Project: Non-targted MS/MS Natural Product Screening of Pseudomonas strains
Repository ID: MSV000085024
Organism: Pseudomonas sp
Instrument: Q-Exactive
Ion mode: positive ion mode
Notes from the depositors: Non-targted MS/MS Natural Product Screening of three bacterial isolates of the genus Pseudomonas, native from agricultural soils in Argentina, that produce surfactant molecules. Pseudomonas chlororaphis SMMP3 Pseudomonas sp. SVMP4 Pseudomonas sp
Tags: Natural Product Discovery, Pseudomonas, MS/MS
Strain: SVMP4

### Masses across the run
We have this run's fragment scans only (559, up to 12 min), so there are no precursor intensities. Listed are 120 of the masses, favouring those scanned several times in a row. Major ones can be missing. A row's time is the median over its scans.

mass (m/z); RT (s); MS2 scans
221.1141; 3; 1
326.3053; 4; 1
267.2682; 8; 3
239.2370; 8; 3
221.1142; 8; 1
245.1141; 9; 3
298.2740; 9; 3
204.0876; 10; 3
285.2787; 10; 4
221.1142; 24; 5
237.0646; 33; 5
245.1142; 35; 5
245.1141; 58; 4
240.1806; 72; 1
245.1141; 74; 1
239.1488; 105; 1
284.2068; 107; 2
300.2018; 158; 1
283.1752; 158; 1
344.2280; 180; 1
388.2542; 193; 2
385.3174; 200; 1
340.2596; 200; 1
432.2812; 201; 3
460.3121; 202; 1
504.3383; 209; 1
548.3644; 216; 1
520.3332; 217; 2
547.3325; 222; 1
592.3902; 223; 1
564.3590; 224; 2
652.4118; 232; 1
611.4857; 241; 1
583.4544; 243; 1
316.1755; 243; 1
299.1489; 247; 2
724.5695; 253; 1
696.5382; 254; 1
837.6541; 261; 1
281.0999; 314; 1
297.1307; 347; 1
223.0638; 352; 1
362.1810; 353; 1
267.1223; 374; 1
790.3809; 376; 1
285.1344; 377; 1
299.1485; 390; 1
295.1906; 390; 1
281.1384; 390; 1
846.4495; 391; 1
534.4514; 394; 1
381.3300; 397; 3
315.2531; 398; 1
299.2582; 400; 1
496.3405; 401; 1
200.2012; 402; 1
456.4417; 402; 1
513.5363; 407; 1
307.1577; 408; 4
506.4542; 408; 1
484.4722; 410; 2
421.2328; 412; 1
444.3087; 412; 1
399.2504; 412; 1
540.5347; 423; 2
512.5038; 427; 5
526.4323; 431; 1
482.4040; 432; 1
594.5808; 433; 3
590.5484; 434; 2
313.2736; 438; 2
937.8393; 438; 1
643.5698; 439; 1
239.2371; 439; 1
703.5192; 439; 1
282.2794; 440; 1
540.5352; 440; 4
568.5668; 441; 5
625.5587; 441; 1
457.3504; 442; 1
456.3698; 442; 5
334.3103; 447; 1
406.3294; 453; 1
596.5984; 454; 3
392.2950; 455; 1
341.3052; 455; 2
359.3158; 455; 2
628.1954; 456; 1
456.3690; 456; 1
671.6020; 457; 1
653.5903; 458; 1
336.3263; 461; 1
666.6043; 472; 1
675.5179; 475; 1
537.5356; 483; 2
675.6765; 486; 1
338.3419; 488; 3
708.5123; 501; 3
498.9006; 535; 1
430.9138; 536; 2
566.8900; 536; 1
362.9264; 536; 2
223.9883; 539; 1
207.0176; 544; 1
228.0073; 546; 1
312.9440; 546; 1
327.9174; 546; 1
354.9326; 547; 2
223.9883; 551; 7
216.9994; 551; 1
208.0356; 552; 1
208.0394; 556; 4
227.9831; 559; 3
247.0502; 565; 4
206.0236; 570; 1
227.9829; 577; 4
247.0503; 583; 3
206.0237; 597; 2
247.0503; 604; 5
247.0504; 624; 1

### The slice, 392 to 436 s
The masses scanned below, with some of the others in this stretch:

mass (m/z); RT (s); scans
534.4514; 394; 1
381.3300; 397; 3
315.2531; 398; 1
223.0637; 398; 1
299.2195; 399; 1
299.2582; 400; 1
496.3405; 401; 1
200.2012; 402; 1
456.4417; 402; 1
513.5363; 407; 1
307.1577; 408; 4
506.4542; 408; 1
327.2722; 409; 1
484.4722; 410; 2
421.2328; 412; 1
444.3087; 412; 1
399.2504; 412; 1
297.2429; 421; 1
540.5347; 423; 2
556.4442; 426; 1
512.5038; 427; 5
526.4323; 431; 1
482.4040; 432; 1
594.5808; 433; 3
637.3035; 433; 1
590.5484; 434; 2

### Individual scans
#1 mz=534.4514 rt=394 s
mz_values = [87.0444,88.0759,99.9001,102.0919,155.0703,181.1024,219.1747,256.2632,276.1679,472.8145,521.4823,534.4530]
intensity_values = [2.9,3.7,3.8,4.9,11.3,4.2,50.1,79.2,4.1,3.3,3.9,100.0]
Ion formula probably C33H60NO4+.

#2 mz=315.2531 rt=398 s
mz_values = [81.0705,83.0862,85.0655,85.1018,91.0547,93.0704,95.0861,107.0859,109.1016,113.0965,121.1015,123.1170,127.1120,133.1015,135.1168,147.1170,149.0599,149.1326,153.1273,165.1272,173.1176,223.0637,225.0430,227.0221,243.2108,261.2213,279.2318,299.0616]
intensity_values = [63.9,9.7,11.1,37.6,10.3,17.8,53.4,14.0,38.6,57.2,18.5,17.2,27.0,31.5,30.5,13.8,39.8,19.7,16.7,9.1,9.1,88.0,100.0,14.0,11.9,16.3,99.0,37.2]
C18H35O4+; most likely C18H34O4 as [M+H]+. No structure assigned. Estimated probability 0.88.
Fragment ions:
- 279.2318 = C18H31O2+ (2 H2O lost)
- 261.2213 = C18H29O+ (3 H2O lost)
- 243.2108 = C18H27+
- 173.1176 = C9H17O3+ (C9H18O lost)
- 165.1272 = C11H17O+
- 153.1273 = C10H17O+ (C8H18O3 lost)
- 149.1326 = C11H17+
- 147.1170 = C11H15+
- 135.1168 = C10H15+
- 133.1015 = C10H13+
- 127.1120 = C8H15O+ (C10H20O3 lost)
- 123.1170 = C9H15+ (C9H20O4 lost)
- 121.1015 = C9H13+
- 113.0965 = C7H13O+
- 109.1016 = C8H13+
- 107.0859 = C8H11+
- 95.0861 = C7H11+
- 93.0704 = C7H9+
- 91.0547 = C7H7+
- 85.1018 = C6H13+
- 85.0655 = C5H9O+
- 83.0862 = C6H11+
- 81.0705 = C6H9+

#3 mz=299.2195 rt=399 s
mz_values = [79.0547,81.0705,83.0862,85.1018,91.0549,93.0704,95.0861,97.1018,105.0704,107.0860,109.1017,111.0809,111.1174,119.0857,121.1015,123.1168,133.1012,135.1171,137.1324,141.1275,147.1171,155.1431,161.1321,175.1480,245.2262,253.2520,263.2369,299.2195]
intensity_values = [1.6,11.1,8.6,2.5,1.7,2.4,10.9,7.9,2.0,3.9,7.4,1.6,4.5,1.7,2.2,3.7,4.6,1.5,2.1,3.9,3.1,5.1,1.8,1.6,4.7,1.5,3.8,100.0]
Candidate ion formulas, none certain: C15H32NaO4+, score 0.10. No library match.

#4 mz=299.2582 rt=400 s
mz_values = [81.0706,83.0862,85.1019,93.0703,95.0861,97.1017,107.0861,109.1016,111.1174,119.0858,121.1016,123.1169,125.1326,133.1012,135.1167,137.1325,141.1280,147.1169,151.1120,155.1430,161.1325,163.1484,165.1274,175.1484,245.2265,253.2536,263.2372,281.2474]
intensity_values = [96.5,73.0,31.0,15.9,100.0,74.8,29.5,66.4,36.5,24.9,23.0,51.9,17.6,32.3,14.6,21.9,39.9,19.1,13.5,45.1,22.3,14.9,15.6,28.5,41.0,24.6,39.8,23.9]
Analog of FA 18:2; mass difference +18.0106, +H2O. (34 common, 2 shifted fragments) That gives C18H35O3+. Likely change: water added: a hydrated form, or a less dehydrated ion of the same compound. The link is tentative.
Fragment ions:
- 281.2474 = C18H33O2+ (H2O lost)
- 263.2372 = C18H31O+ (2 H2O lost)
- 245.2265 = C18H29+ (3 H2O lost)
- 163.1484 = C12H19+
- 161.1325 = C12H17+
- 155.1430 = C10H19O+ (C8H16O2 lost)
- 151.1120 = C10H15O+
- 147.1169 = C11H15+
- 141.1280 = C9H17O+ (C9H18O2 lost)
- 137.1325 = C10H17+ (C8H18O3 lost)
- 135.1167 = C10H15+
- 133.1012 = C10H13+
- 125.1326 = C9H17+ (C9H18O3 lost)
- 123.1169 = C9H15+ (C9H20O3 lost)
- 121.1016 = C9H13+
- 119.0858 = C9H11+
- 111.1174 = C8H15+ (C10H20O3 lost)
- 109.1016 = C8H13+ (C10H22O3 lost)
- 107.0861 = C8H11+
- 97.1017 = C7H13+
- 95.0861 = C7H11+
- 93.0703 = C7H9+
- 85.1019 = C6H13+
- 83.0862 = C6H11+
- 81.0706 = C6H9+

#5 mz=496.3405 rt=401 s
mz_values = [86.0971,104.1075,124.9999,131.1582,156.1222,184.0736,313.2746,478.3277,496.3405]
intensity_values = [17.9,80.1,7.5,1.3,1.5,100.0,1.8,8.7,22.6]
Lipid: LPC 16:0 (C24H50NO7P, [M+H]+).
Fragment ions:
- 496.3405 = precursor
- 184.0736 = C5H15NO4P+
- 124.9999 = C2H6O4P+
- 104.1075 = C5H14NO+
- 86.0971 = C5H12N+

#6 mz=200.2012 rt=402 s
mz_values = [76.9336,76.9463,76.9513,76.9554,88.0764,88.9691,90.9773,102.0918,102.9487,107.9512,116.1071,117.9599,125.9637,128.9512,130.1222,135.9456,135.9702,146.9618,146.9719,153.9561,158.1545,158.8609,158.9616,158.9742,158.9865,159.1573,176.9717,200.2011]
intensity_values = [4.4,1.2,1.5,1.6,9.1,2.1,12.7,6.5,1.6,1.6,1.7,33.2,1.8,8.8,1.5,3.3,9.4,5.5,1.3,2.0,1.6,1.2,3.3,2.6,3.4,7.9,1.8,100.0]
Composition C12H26NO+; not identified further.

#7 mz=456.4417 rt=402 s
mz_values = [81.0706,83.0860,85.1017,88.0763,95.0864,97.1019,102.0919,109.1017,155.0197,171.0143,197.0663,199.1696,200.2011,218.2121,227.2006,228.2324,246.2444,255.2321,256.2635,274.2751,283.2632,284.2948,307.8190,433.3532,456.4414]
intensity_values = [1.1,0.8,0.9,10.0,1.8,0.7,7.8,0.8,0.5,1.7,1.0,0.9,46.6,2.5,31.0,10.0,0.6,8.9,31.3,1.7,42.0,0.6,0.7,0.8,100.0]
Ion formula probably C28H58NO3+. Estimated probability 0.60.
Fragment ions:
- 456.4414 = precursor
- 283.2632 = C18H35O2+ (C10H23NO lost)
- 256.2635 = C16H34NO+
- 255.2321 = C16H31O2+
- 228.2324 = C14H30NO+
- 227.2006 = C14H27O2+
- 218.2121 = C12H28NO2+
- 200.2011 = C12H26NO+
- 102.0919 = C5H12NO+
- 88.0763 = C4H10NO+

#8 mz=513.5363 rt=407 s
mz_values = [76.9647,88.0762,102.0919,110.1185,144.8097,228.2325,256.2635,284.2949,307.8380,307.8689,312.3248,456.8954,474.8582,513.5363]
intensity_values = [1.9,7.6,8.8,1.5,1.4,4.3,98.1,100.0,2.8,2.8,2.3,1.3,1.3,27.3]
Candidate ion formulas, none certain: C32H69N2O2+, score 0.67. Top candidate: [M+H]+ of C32H68N2O2. Under C32H69N2O2+: peaks explained: 284.2949 C18H38NO+, 256.2635 C16H34NO+, 228.2325 C14H30NO+, 102.0919 C5H12NO+, 88.0762 C4H10NO+. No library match.

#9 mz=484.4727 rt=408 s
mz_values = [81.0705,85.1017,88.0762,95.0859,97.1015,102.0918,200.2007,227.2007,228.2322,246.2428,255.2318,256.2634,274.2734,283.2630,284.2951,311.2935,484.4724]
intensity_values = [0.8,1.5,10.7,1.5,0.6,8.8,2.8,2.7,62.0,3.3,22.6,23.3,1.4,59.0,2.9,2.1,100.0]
Ion formula probably C30H62NO3+. Estimated probability 0.75.
Fragment ions:
- 484.4724 = precursor
- 284.2951 = C18H38NO+
- 283.2630 = C18H35O2+
- 256.2634 = C16H34NO+
- 255.2318 = C16H31O2+
- 246.2428 = C14H32NO2+
- 228.2322 = C14H30NO+
- 227.2007 = C14H27O2+
- 200.2007 = C12H26NO+
- 102.0918 = C5H12NO+
- 88.0762 = C4H10NO+

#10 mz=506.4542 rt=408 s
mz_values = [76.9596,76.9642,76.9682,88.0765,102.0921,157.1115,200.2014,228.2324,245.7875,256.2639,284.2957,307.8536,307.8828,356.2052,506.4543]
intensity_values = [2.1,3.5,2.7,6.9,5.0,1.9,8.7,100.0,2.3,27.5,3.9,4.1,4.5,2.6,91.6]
Ion formula probably C30H61NNaO3+. This ion alone may not settle the call. Estimated probability 0.74.
Fragment ions:
- 506.4543 = precursor
- 256.2639 = C16H34NO+
- 228.2324 = C14H30NO+
- 200.2014 = C12H26NO+
- 102.0921 = C5H12NO+
- 88.0765 = C4H10NO+

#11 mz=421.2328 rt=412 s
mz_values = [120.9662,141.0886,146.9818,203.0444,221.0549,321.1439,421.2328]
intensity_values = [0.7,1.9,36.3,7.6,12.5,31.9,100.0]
C18H39NaO7P+; most likely C18H39O7P as [M+Na]+. No structure assigned. Estimated probability 1.00. Likely class: Organic phosphoric acids and derivatives.
Chance of each structure for C18H39O7P [M+Na]+:
- Tri(butoxyethyl)phosphate, CCCCOCCOP(=O)(OCCOCCCC)OCCOCCCC (0.17)
- something else (0.83)
Fragment ions:
- 421.2328 = precursor
- 321.1439 = C12H27NaO6P+ (C6H12O lost)
- 221.0549 = C6H15NaO5P+
- 203.0444 = C6H13NaO4P+
- 146.9818 = C2H5NaO4P+
- 141.0886 = C6H14NaO2+

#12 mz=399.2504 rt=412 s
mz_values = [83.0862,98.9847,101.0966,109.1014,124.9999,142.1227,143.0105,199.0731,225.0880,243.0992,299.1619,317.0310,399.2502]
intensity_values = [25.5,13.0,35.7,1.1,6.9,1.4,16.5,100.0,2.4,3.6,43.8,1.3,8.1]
Appears at about the same time as scan 11, and together they fit one molecule, C18H39O7P, as [M+Na]+ there and [M+H]+ here. Tri(butoxyethyl)phosphate, C18H39O7P, [M+H]+, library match (level 2). SMILES CCCCOCCOP(=O)(OCCOCCCC)OCCOCCCC. Compound class: Organic acids and derivatives / Organic phosphoric acids and derivatives.
Fragment ions:
- 399.2502 = precursor
- 299.1619 = C12H28O6P+ (piece *OP(=O)(OCCOCCCC)OCCOCCCC)
- 243.0992 = C8H20O6P+ (C10H20O lost)
- 199.0731 = C6H16O5P+
- 143.0105 = C2H8O5P+
- 124.9999 = C2H6O4P+
- 101.0966 = C6H13O+ (piece *CCOCCCC)
- 98.9847 = H4O4P+
- 83.0862 = C6H11+

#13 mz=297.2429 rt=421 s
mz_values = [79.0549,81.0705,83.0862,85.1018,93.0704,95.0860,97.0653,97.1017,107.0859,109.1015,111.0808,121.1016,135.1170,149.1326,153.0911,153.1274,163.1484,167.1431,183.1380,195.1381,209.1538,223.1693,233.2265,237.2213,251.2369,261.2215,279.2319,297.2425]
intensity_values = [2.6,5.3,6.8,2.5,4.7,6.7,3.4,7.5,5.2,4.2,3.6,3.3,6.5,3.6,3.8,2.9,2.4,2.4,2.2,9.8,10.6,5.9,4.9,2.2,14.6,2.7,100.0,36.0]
Composition C18H33O3+; not identified further. Estimated probability 1.00.
Fragment ions:
- 297.2425 = precursor
- 279.2319 = C18H31O2+ (H2O lost)
- 251.2369 = C17H31O+ (CH2O2 lost)
- 233.2265 = C17H29+ (CH2O2 + H2O lost)
- 223.1693 = C14H23O2+ (C4H10O lost)
- 209.1538 = C13H21O2+ (C5H12O lost)
- 195.1381 = C12H19O2+ (C6H14O lost)
- 135.1170 = C10H15+ (C8H18O3 lost)
- 109.1015 = C8H13+ (C10H20O3 lost)
- 107.0859 = C8H11+ (C10H22O3 lost)
- 97.1017 = C7H13+
- 95.0860 = C7H11+
- 93.0704 = C7H9+
- 83.0862 = C6H11+
- 81.0705 = C6H9+

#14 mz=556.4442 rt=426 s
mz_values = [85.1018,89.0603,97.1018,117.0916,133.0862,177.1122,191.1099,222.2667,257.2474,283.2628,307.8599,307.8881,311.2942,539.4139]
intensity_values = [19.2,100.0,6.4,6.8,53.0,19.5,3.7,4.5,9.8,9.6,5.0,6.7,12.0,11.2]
Tentatively Octaethylene glycol monododecyl ether, CCCCCCCCCCCCOCCOCCOCCOCCOCCOCCOCCOCCO or a related isomer (C28H58O9, [M+NH4]+). Estimated probability 0.56. Likely class: Organooxygen compounds.
Fragment ions:
- 257.2474 = C16H33O2+
- 177.1122 = C8H17O4+
- 133.0862 = C6H13O3+
- 117.0916 = C6H13O2+
- 97.1018 = C7H13+
- 89.0603 = C4H9O2+
- 85.1018 = C6H13+

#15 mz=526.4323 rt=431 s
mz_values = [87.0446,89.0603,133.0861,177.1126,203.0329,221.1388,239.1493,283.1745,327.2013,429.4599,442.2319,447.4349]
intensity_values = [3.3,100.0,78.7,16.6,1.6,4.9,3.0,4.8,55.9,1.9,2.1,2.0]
C27H60NO8+; most likely C27H56O8 as [M+NH4]+. No structure assigned. Estimated probability 0.99. Likely class: Organooxygen compounds.
Chance of each structure for C27H56O8 [M+NH4]+:
- CCCCCCCCCCCCCOCCOCCOCCOCCOCCOCCOCCO (0.19)
- CCCCCCCCCCCC(C)OCCOCCOCCOCCOCCOCCOCCO (in silico) (0.10)
- something else (0.71)
Fragment ions:
- 327.2013 = C14H31O8+ (C13H29N lost)

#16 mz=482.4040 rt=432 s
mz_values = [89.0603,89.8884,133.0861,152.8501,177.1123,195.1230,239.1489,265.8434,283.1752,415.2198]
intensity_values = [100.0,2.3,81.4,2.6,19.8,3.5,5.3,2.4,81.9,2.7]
C25H56NO7+; most likely C25H52O7 as [M+NH4]+. No structure assigned. Estimated probability 0.88. Likely class: Organooxygen compounds.
Chance of each structure for C25H52O7 [M+NH4]+:
- CCCCCCCCCCCCCOCCOCCOCCOCCOCCOCCO (0.27)
- CCCCCCCCCCCC(C)OCCOCCOCCOCCOCCOCCO (in silico) (0.08)
- something else (0.65)
Fragment ions:
- 283.1752 = C12H27O7+ (C13H29N lost)
- 239.1489 = C10H23O6+

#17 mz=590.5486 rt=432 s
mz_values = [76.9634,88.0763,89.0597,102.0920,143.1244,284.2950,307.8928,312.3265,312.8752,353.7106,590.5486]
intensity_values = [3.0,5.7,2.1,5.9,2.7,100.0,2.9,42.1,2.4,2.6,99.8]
Composition C36H73NNaO3+; not identified further. This ion alone may not settle the call. Estimated probability 0.97.
Fragment ions:
- 590.5486 = precursor
- 312.3265 = C20H42NO+
- 284.2950 = C18H38NO+
- 102.0920 = C5H12NO+
- 88.0763 = C4H10NO+

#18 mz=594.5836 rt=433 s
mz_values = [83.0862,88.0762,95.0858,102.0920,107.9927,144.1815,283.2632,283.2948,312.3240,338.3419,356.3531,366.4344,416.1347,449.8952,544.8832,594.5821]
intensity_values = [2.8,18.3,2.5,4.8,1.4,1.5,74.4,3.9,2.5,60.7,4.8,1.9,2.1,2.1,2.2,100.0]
Composition C38H76NO3+; not identified further. Estimated probability 0.98.
Fragment ions:
- 594.5821 = precursor
- 356.3531 = C22H46NO2+
- 338.3419 = C22H44NO+
- 283.2632 = C18H35O2+
- 102.0920 = C5H12NO+
- 88.0762 = C4H10NO+

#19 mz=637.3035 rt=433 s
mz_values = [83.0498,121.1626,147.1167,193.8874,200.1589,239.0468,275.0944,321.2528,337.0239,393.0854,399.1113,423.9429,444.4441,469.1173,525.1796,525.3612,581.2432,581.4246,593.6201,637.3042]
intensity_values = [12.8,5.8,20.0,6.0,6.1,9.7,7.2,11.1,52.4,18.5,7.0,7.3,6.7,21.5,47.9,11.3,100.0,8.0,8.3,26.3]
Tentatively CC(C)(C)c1ccc(OP2(=O)OCC3(CO2)COP(=O)(Oc2ccc(C(C)(C)C)cc2C(C)(C)C)OC3)c(C(C)(C)C)c1 (C33H50O8P2, [M+H]+). Estimated probability 0.63.
Chance of each structure for C33H50O8P2 [M+H]+:
- CC(C)(C)c1ccc(OP2(=O)OCC3(CO2)COP(=O)(Oc2ccc(C(C)(C)C)cc2C(C)(C)C)OC3)c(C(C)(C)C)c1 (0.63)
- something else (0.37)
Fragment ions:
- 637.3042 = precursor
- 581.2432 = C29H43O8P2+ (C4H8 lost)
- 525.3612 = C33H49O5+ (H2O3P2 lost)
- 469.1173 = C21H27O8P2+ (C12H24 lost)
- 337.0239 = C11H15O8P2+
- 239.0468 = C11H12O4P+
- 147.1167 = C11H15+
- 83.0498 = C5H7O+

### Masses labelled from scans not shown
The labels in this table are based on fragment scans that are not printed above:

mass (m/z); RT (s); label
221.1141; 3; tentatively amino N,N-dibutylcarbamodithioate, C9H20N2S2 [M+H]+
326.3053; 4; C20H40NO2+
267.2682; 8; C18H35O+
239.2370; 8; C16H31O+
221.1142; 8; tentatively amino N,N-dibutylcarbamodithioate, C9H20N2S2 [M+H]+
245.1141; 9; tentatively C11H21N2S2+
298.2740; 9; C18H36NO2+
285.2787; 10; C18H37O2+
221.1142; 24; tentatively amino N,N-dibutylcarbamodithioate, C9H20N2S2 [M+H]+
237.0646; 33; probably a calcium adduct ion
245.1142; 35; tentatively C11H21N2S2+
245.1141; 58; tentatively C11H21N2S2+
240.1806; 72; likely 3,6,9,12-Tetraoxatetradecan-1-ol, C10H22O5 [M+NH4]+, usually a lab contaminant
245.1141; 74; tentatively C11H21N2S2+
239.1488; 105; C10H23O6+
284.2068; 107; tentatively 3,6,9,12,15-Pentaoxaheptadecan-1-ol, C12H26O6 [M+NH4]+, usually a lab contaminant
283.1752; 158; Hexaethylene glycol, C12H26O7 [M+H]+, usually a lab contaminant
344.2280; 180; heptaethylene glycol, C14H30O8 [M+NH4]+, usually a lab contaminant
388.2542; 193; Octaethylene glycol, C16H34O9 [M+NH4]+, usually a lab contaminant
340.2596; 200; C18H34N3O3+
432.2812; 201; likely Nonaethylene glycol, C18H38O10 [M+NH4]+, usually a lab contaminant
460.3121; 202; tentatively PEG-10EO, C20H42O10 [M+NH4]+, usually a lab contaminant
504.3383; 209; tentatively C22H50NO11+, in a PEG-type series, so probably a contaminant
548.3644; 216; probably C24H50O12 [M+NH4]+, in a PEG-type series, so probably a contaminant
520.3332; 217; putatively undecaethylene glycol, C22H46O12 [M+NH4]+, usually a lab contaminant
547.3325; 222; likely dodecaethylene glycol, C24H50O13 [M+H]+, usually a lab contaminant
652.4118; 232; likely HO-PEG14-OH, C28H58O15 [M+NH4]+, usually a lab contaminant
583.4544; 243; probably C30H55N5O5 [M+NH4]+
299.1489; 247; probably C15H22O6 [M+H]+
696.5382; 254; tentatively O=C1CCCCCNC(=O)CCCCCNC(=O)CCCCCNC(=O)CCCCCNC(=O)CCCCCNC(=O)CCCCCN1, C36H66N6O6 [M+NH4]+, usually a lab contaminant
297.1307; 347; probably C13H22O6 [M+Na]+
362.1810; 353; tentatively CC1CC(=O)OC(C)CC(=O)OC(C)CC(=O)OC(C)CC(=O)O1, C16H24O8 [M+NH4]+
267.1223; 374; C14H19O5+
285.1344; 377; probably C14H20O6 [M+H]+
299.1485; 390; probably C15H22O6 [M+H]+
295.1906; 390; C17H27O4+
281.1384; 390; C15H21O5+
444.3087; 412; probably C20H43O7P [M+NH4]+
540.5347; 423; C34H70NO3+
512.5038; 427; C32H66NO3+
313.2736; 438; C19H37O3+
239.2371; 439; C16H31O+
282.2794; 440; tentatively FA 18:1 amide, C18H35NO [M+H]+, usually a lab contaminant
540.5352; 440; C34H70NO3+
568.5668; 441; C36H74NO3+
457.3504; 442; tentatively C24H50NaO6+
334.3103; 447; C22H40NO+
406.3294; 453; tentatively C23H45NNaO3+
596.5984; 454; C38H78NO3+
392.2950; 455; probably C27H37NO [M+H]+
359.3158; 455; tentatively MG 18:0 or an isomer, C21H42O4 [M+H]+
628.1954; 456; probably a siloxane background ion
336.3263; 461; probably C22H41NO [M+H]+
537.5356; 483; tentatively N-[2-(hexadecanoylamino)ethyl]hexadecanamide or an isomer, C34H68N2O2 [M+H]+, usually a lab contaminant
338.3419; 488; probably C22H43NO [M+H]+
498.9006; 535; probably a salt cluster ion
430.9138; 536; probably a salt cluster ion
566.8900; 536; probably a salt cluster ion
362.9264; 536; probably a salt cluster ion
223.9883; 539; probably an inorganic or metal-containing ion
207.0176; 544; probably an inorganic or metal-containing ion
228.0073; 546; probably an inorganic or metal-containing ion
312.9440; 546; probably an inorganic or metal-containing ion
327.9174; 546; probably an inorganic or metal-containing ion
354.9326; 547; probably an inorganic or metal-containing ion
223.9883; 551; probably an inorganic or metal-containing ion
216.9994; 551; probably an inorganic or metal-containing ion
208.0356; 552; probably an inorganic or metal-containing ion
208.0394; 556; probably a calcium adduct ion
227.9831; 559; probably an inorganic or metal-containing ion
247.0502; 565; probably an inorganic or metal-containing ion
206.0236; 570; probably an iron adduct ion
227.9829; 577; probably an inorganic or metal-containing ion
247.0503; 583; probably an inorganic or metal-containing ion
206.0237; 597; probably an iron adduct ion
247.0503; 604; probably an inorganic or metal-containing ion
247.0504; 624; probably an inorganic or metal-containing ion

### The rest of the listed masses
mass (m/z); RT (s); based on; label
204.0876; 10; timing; probably [M+H-NH3]+ of the molecule that gives 221.1142 (tentatively amino N,N-dibutylcarbamodithioate)
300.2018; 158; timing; probably [M+NH4]+ of the molecule that gives 283.1752 (Hexaethylene glycol), usually a lab contaminant
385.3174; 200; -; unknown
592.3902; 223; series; probably a PEG-type polymer or detergent, in a series 44.026 Da apart in neutral mass
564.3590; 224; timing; probably [M+NH4]+ of the molecule that gives 547.3325 (likely dodecaethylene glycol), usually a lab contaminant
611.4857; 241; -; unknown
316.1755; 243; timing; probably [M+NH4]+ of the molecule that gives 299.1489 (C15H22O6)
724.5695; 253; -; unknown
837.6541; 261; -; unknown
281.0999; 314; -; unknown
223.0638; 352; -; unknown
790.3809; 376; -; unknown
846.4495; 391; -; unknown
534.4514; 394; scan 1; tentatively C33H60NO4+
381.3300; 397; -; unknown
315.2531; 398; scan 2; probably C18H34O4 [M+H]+
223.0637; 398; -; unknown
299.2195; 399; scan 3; unknown
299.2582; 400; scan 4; C18H35O3+
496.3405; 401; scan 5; LPC 16:0, C24H50NO7P [M+H]+
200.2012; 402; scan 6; probably C12H26NO+
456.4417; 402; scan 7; tentatively C28H58NO3+
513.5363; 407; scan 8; unknown
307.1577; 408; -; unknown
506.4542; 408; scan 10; tentatively C30H61NNaO3+
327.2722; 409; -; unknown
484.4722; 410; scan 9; tentatively C30H62NO3+
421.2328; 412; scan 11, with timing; probably [M+Na]+ of the molecule that gives 399.2504 (putatively Tri(butoxyethyl)phosphate), usually a lab contaminant
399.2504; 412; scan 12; putatively Tri(butoxyethyl)phosphate, C18H39O7P [M+H]+, usually a lab contaminant
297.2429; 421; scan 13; C18H33O3+
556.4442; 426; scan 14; tentatively Octaethylene glycol monododecyl ether or an isomer, C28H58O9 [M+NH4]+, usually a lab contaminant
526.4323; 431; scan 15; probably C27H56O8 [M+NH4]+
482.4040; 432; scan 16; probably C25H52O7 [M+NH4]+
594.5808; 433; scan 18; C38H76NO3+
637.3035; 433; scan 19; tentatively CC(C)(C)c1ccc(OP2(=O)OCC3(CO2)COP(=O)(Oc2ccc(C(C)(C)C)cc2C(C)(C)C)OC3)c(C(C)(C)C)c1, C33H50O8P2 [M+H]+, usually a lab contaminant
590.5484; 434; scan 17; probably C36H73NNaO3+
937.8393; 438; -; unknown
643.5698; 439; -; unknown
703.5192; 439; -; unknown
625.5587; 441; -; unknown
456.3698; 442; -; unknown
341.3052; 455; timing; probably [M+H-H2O]+ of the molecule that gives 359.3158 (tentatively MG 18:0 or an isomer)
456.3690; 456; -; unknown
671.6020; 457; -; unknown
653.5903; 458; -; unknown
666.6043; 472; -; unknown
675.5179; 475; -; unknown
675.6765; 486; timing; probably [2M+H]+ of the molecule that gives 338.3419 (C22H43NO)
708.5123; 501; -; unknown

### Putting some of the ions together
- At 8 s, 2 masses probably come from one molecule, tentatively amino N,N-dibutylcarbamodithioate (C9H20N2S2): 221.1142 [M+H]+ and 204.0876 [M+H-NH3]+.
- At 158 s, 2 masses probably come from one molecule, Hexaethylene glycol (C12H26O7), usually a lab contaminant: 283.1752 [M+H]+ and 300.2018 [M+NH4]+.
- At 222 s, 2 masses probably come from one molecule, likely dodecaethylene glycol (C24H50O13), usually a lab contaminant: 547.3325 [M+H]+ and 564.3590 [M+NH4]+.
- At 247 s, 2 masses probably come from one molecule, C15H22O6: 299.1489 [M+H]+ and 316.1755 [M+NH4]+.
- At 412 s, 2 masses probably come from one molecule, putatively Tri(butoxyethyl)phosphate (C18H39O7P), usually a lab contaminant: 399.2504 [M+H]+ and 421.2328 [M+Na]+.
- At 455 s, 2 masses probably come from one molecule, tentatively MG 18:0 or an isomer (C21H42O4): 359.3158 [M+H]+ and 341.3052 [M+H-H2O]+.
- At 488 s, 2 masses probably come from one molecule, C22H43NO: 338.3419 [M+H]+ and 675.6765 [2M+H]+.